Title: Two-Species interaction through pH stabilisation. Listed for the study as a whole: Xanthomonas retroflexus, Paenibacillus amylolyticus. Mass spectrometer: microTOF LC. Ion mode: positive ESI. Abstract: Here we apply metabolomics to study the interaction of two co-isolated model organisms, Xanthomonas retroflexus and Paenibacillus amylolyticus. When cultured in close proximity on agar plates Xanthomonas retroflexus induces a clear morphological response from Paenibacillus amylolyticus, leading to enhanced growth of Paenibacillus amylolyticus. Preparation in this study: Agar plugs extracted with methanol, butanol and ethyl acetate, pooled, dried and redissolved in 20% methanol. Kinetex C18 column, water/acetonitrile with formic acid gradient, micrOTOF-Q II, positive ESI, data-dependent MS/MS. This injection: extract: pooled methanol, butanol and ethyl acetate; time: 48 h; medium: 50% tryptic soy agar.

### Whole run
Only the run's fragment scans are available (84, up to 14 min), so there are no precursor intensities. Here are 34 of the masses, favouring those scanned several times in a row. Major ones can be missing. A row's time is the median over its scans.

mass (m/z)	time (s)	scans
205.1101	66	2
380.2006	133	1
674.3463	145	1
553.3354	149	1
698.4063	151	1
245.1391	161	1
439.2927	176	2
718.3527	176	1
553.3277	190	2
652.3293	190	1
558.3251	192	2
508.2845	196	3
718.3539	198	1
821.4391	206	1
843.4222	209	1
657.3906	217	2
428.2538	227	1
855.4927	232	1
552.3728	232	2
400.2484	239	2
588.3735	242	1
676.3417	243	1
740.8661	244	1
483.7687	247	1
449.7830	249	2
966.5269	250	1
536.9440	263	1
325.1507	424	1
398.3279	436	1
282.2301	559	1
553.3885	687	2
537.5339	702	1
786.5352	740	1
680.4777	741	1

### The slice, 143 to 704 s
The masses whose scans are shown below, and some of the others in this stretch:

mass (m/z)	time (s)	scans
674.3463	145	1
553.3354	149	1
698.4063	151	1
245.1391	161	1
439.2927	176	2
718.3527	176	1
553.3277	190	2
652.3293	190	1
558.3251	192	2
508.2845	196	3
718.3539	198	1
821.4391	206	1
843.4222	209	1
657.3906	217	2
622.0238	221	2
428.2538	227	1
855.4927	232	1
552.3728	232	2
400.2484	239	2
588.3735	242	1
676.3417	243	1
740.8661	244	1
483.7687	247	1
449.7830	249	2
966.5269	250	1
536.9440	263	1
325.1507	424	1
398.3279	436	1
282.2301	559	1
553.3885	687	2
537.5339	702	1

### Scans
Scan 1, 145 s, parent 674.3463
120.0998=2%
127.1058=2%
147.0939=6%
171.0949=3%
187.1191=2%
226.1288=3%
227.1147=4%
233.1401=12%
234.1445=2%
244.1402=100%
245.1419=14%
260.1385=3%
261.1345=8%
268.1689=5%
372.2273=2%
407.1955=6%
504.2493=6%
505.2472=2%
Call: C32H48N7O9+; most likely C32H47N7O9 as [M+H]+. No structure assigned. This scan alone may not settle the call. Confidence 0.71.
Fragment ions:
147.0939 C9H11N2+
Structure candidates for C32H47N7O9 [M+H]+, most likely first:
0.29 CC(N)C(=O)NC(C(=O)N1CCCC1C(=O)NC(Cc1ccc(O)cc1)C(=O)N1CCCC1C(=O)NC(CCC(N)=O)C(=O)O)C(C)C
0.71 other

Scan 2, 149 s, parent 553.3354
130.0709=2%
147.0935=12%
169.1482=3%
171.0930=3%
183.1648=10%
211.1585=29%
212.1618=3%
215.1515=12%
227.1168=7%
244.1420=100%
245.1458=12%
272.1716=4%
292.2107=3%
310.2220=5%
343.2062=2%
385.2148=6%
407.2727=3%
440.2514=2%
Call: C26H45N6O7+; most likely C26H44N6O7 as [M+H]+. No structure assigned. This scan alone may not settle the call. Confidence 0.90.
Fragment ions:
147.0935 C9H11N2+
215.1515 C9H19N4O2+
244.1420 C9H18N5O3+
385.2148 C17H29N4O6+ (loss of C9H16N2O)
Structure candidates for C26H44N6O7 [M+H]+, most likely first:
0.41 CC(C)CC(N)C(=O)N1CCCC1C(=O)NC(C(=O)N1CCCC1C(=O)NC(CCC(N)=O)C(=O)O)C(C)C
0.03 CCC(C)C(N)C(=O)N1CCCC1C(=O)NC(C(=O)N1CCCC1C(=O)NC(CCC(N)=O)C(=O)O)C(C)C (in silico)
0.56 other

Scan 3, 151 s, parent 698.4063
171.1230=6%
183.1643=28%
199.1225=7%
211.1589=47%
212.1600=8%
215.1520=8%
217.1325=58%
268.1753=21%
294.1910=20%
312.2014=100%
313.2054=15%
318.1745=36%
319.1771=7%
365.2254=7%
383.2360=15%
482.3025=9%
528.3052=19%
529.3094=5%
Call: C32H56N7O10+; most likely C32H55N7O10 as [M+H]+. No structure assigned. This scan alone may not settle the call. Confidence 0.88.
Fragment ions:
199.1225 C13H15N2+
215.1520 C9H19N4O2+

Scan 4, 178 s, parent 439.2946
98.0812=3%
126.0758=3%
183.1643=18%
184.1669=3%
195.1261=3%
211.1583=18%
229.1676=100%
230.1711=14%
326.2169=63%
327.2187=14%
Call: C22H39N4O5+; most likely C22H38N4O5 as [M+H]+. No structure assigned. Confidence 0.88. Likely class: Polypeptides. This scan alone may not settle the call.
Fragment ions:
229.1676 C10H21N4O2+
326.2169 C21H28NO2+
Structure candidates for C22H38N4O5 [M+H]+, most likely first:
0.10 CC(C)CC(N)C(=O)N1CCCC1C(=O)N1CCCC1C(=O)NC(CC(C)C)C(=O)O
0.05 CCC(C)C(N)C(=O)N1CCCC1C(=O)N1CCCC1C(=O)NC(CC(C)C)C(=O)O (in silico)
0.04 CCC(C)C(N)C(=O)N1CCCC1C(=O)N1CCCC1C(=O)NC(C(=O)O)C(C)CC (in silico)
0.03 CCC(C)C(NC(=O)C1CCCN1C(=O)C1CCCN1C(=O)C(N)CC(C)C)C(=O)O (in silico)
0.78 other

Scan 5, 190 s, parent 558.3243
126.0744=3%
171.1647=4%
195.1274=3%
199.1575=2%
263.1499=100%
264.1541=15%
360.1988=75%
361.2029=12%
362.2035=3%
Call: Tentatively CC(C)C(N)C(=O)NC(C(=O)N1CCCC1C(=O)N1CCCC1C(=O)NC(Cc1ccccc1)C(=O)O)C(C)C or a related isomer (C29H43N5O6, [M+H]+). This scan alone may not settle the call. Confidence 0.59.

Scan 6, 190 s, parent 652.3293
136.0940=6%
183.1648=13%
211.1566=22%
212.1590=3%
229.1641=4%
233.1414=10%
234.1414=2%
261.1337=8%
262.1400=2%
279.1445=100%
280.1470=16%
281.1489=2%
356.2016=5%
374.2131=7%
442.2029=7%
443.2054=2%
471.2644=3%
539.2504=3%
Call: Tentative composition C34H46N5O8+. This scan alone may not settle the call. Confidence 0.72.
Fragment ions:
211.1566 C10H19N4O+
Structure candidates for C34H45N5O8 [M+H]+, most likely first:
0.15 CC(C)CC(N)C(=O)N1CCCC1C(=O)NC(Cc1ccc(O)cc1)C(=O)N1CCCC1C(=O)NC(Cc1ccc(O)cc1)C(=O)O
0.03 CCC(C)C(N)C(=O)N1CCCC1C(=O)NC(Cc1ccc(O)cc1)C(=O)N1CCCC1C(=O)NC(Cc1ccc(O)cc1)C(=O)O (in silico)
0.82 other

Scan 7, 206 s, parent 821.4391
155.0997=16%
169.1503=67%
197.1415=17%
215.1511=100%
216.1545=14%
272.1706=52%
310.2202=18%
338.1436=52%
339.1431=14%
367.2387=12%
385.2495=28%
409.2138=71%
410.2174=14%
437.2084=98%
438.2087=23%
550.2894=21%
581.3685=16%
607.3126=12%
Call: C38H61N8O12+; most likely C38H60N8O12 as [M+H]+. No structure assigned. This scan alone may not settle the call. Confidence 0.85.
Fragment ions:
197.1415 C9H17N4O+
215.1511 C9H19N4O2+
Structure candidates for C38H60N8O12 [M+H]+, most likely first:
0.16 CC(C)CC(NC(=O)C(NC(=O)C1CCCN1C(=O)C(CCC(=O)O)NC(=O)C1CCC(=O)N1)C(C)C)C(=O)NCC(=O)N1CCCC1C(=O)NC(C(=O)O)C(C)C (in silico)
0.84 other

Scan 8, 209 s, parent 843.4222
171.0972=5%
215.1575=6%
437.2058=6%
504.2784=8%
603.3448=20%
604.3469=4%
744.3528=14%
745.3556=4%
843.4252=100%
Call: Elutes with scan 7, and the two masses fit one molecule, C38H60N8O12, as [M+H]+ there and [M+Na]+ here. The ion is then C38H60N8NaO12+.
Fragment ions:
215.1575 C14H19N2+
843.4252 C38H60N8NaO12+ precursor

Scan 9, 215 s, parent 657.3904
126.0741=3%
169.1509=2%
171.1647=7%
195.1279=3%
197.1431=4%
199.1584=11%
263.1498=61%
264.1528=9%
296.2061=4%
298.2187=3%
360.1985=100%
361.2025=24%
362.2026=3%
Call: Likely CC(C)C(N)C(=O)NC(C(=O)NC(C(=O)N1CCCC1C(=O)N1CCCC1C(=O)NC(Cc1ccccc1)C(=O)O)C(C)C)C(C)C or a close isomer (C34H52N6O7, [M+H]+). Confidence 0.76.
Fragment ions:
360.1985 C24H26NO2+

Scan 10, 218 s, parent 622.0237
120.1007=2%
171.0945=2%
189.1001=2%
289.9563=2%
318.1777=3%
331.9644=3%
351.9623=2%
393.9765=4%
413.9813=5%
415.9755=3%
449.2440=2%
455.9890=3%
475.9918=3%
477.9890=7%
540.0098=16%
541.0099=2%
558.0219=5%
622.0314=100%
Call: Likely inorganic or metal-containing ion. This scan alone may not settle the call. Confidence 0.75.

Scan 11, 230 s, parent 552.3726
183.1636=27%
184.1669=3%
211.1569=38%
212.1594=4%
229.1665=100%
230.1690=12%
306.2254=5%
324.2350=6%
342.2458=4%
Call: C28H50N5O6+; most likely C28H49N5O6 as [M+H]+. No structure assigned. This scan alone may not settle the call. Confidence 0.74.
Fragment ions:
211.1569 C10H19N4O+
229.1665 C10H21N4O2+
Structure candidates for C28H49N5O6 [M+H]+, most likely first:
0.11 CCC(C)C(N)C(=O)N1CCCC1C(=O)NC(C(=O)N1CCCC1C(=O)NC(C(=O)O)C(C)CC)C(C)CC (in silico)
0.04 CC(C)CC(N)C(=O)N1CCCC1C(=O)NC(CC(C)C)C(=O)N1CCCC1C(=O)NC(CC(C)C)C(=O)O
0.85 other

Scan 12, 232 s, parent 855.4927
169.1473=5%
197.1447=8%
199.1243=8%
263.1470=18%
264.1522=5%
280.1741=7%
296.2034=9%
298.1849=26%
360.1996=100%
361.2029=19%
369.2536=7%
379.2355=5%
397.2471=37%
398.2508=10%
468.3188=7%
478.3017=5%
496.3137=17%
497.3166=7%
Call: C43H67N8O10+; most likely C43H66N8O10 as [M+H]+. No structure assigned. Confidence 0.71.
Fragment ions:
199.1243 C13H15N2+
Structure candidates for C43H66N8O10 [M+H]+, most likely first:
0.16 CC(C)C(NC(=O)C(NC(=O)C1CCCN1C(=O)C(N)C(C)O)C(C)C)C(=O)NC(C(=O)N1CCCC1C(=O)N1CCCC1C(=O)NC(Cc1ccccc1)C(=O)O)C(C)C
0.84 other

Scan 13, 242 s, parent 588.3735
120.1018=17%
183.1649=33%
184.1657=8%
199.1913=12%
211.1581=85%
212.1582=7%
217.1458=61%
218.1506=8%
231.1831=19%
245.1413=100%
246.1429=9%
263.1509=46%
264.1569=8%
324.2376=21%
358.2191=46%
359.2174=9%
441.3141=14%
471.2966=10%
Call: C31H50N5O6+; most likely C31H49N5O6 as [M+H]+. No structure assigned. This scan alone may not settle the call. Confidence 0.81.
Fragment ions:
120.1018 C5H14NO2+
199.1913 C10H23N4+
231.1831 C10H23N4O2+
359.2174 C17H31N2O6+
471.2966 C26H39N4O4+ (loss of C5H11NO2)
Structure candidates for C31H49N5O6 [M+H]+, most likely first:
0.11 CCC(C)C(NC(=O)C(NC(=O)C1CCCN1C(=O)C(N)Cc1ccccc1)C(C)CC)C(=O)NC(C(=O)O)C(C)C
0.03 CCC(C)C(NC(=O)C1CCCN1C(=O)C(N)Cc1ccccc1)C(=O)NC(CC(C)C)C(=O)NC(C(=O)O)C(C)C
0.86 other

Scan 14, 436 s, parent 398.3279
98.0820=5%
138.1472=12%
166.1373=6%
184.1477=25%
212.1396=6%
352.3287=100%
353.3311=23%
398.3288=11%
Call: Tentative composition C23H44NO4+. This scan alone may not settle the call. Much of the strong signal is not assigned to this ion.

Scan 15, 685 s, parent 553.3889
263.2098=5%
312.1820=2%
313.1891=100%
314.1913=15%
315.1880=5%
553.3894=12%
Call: Tentative composition C30H58NaO5S+. This scan alone may not settle the call. Much of the strong signal is not assigned to this ion.

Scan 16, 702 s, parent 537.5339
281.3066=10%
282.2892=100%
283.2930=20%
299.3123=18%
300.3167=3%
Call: Tentative composition C34H69N2O2+.

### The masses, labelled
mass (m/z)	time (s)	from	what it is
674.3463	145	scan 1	probably C32H47N7O9 [M+H]+
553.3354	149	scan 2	probably C26H44N6O7 [M+H]+
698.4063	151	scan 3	probably C32H55N7O10 [M+H]+
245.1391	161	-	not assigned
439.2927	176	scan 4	probably C22H38N4O5 [M+H]+
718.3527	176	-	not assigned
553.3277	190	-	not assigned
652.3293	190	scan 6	tentatively C34H46N5O8+
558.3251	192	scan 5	tentatively CC(C)C(N)C(=O)NC(C(=O)N1CCCC1C(=O)N1CCCC1C(=O)NC(Cc1ccccc1)C(=O)O)C(C)C or an isomer, C29H43N5O6 [M+H]+
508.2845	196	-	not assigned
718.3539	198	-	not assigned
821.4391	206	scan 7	probably C38H60N8O12 [M+H]+
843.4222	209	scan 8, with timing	probably [M+Na]+ of the molecule that gives 821.4391 (C38H60N8O12)
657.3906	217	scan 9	likely CC(C)C(N)C(=O)NC(C(=O)NC(C(=O)N1CCCC1C(=O)N1CCCC1C(=O)NC(Cc1ccccc1)C(=O)O)C(C)C)C(C)C or an isomer, C34H52N6O7 [M+H]+
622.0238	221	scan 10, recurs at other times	probably an inorganic or metal-containing ion (perhaps background, or a peak's tail)
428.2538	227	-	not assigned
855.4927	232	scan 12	probably C43H66N8O10 [M+H]+
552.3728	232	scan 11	probably C28H49N5O6 [M+H]+
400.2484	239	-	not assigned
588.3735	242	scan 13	probably C31H49N5O6 [M+H]+
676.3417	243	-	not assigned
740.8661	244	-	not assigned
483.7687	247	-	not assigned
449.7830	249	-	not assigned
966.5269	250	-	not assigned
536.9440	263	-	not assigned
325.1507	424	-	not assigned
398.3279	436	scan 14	tentatively C23H44NO4+ (the spectrum may be mixed)
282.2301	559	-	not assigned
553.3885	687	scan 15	tentatively C30H58NaO5S+ (the spectrum may be mixed)
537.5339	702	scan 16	tentatively C34H69N2O2+

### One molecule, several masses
- At 206 s, 2 masses probably come from one molecule, C38H60N8O12: 821.4391 [M+H]+ and 843.4222 [M+Na]+.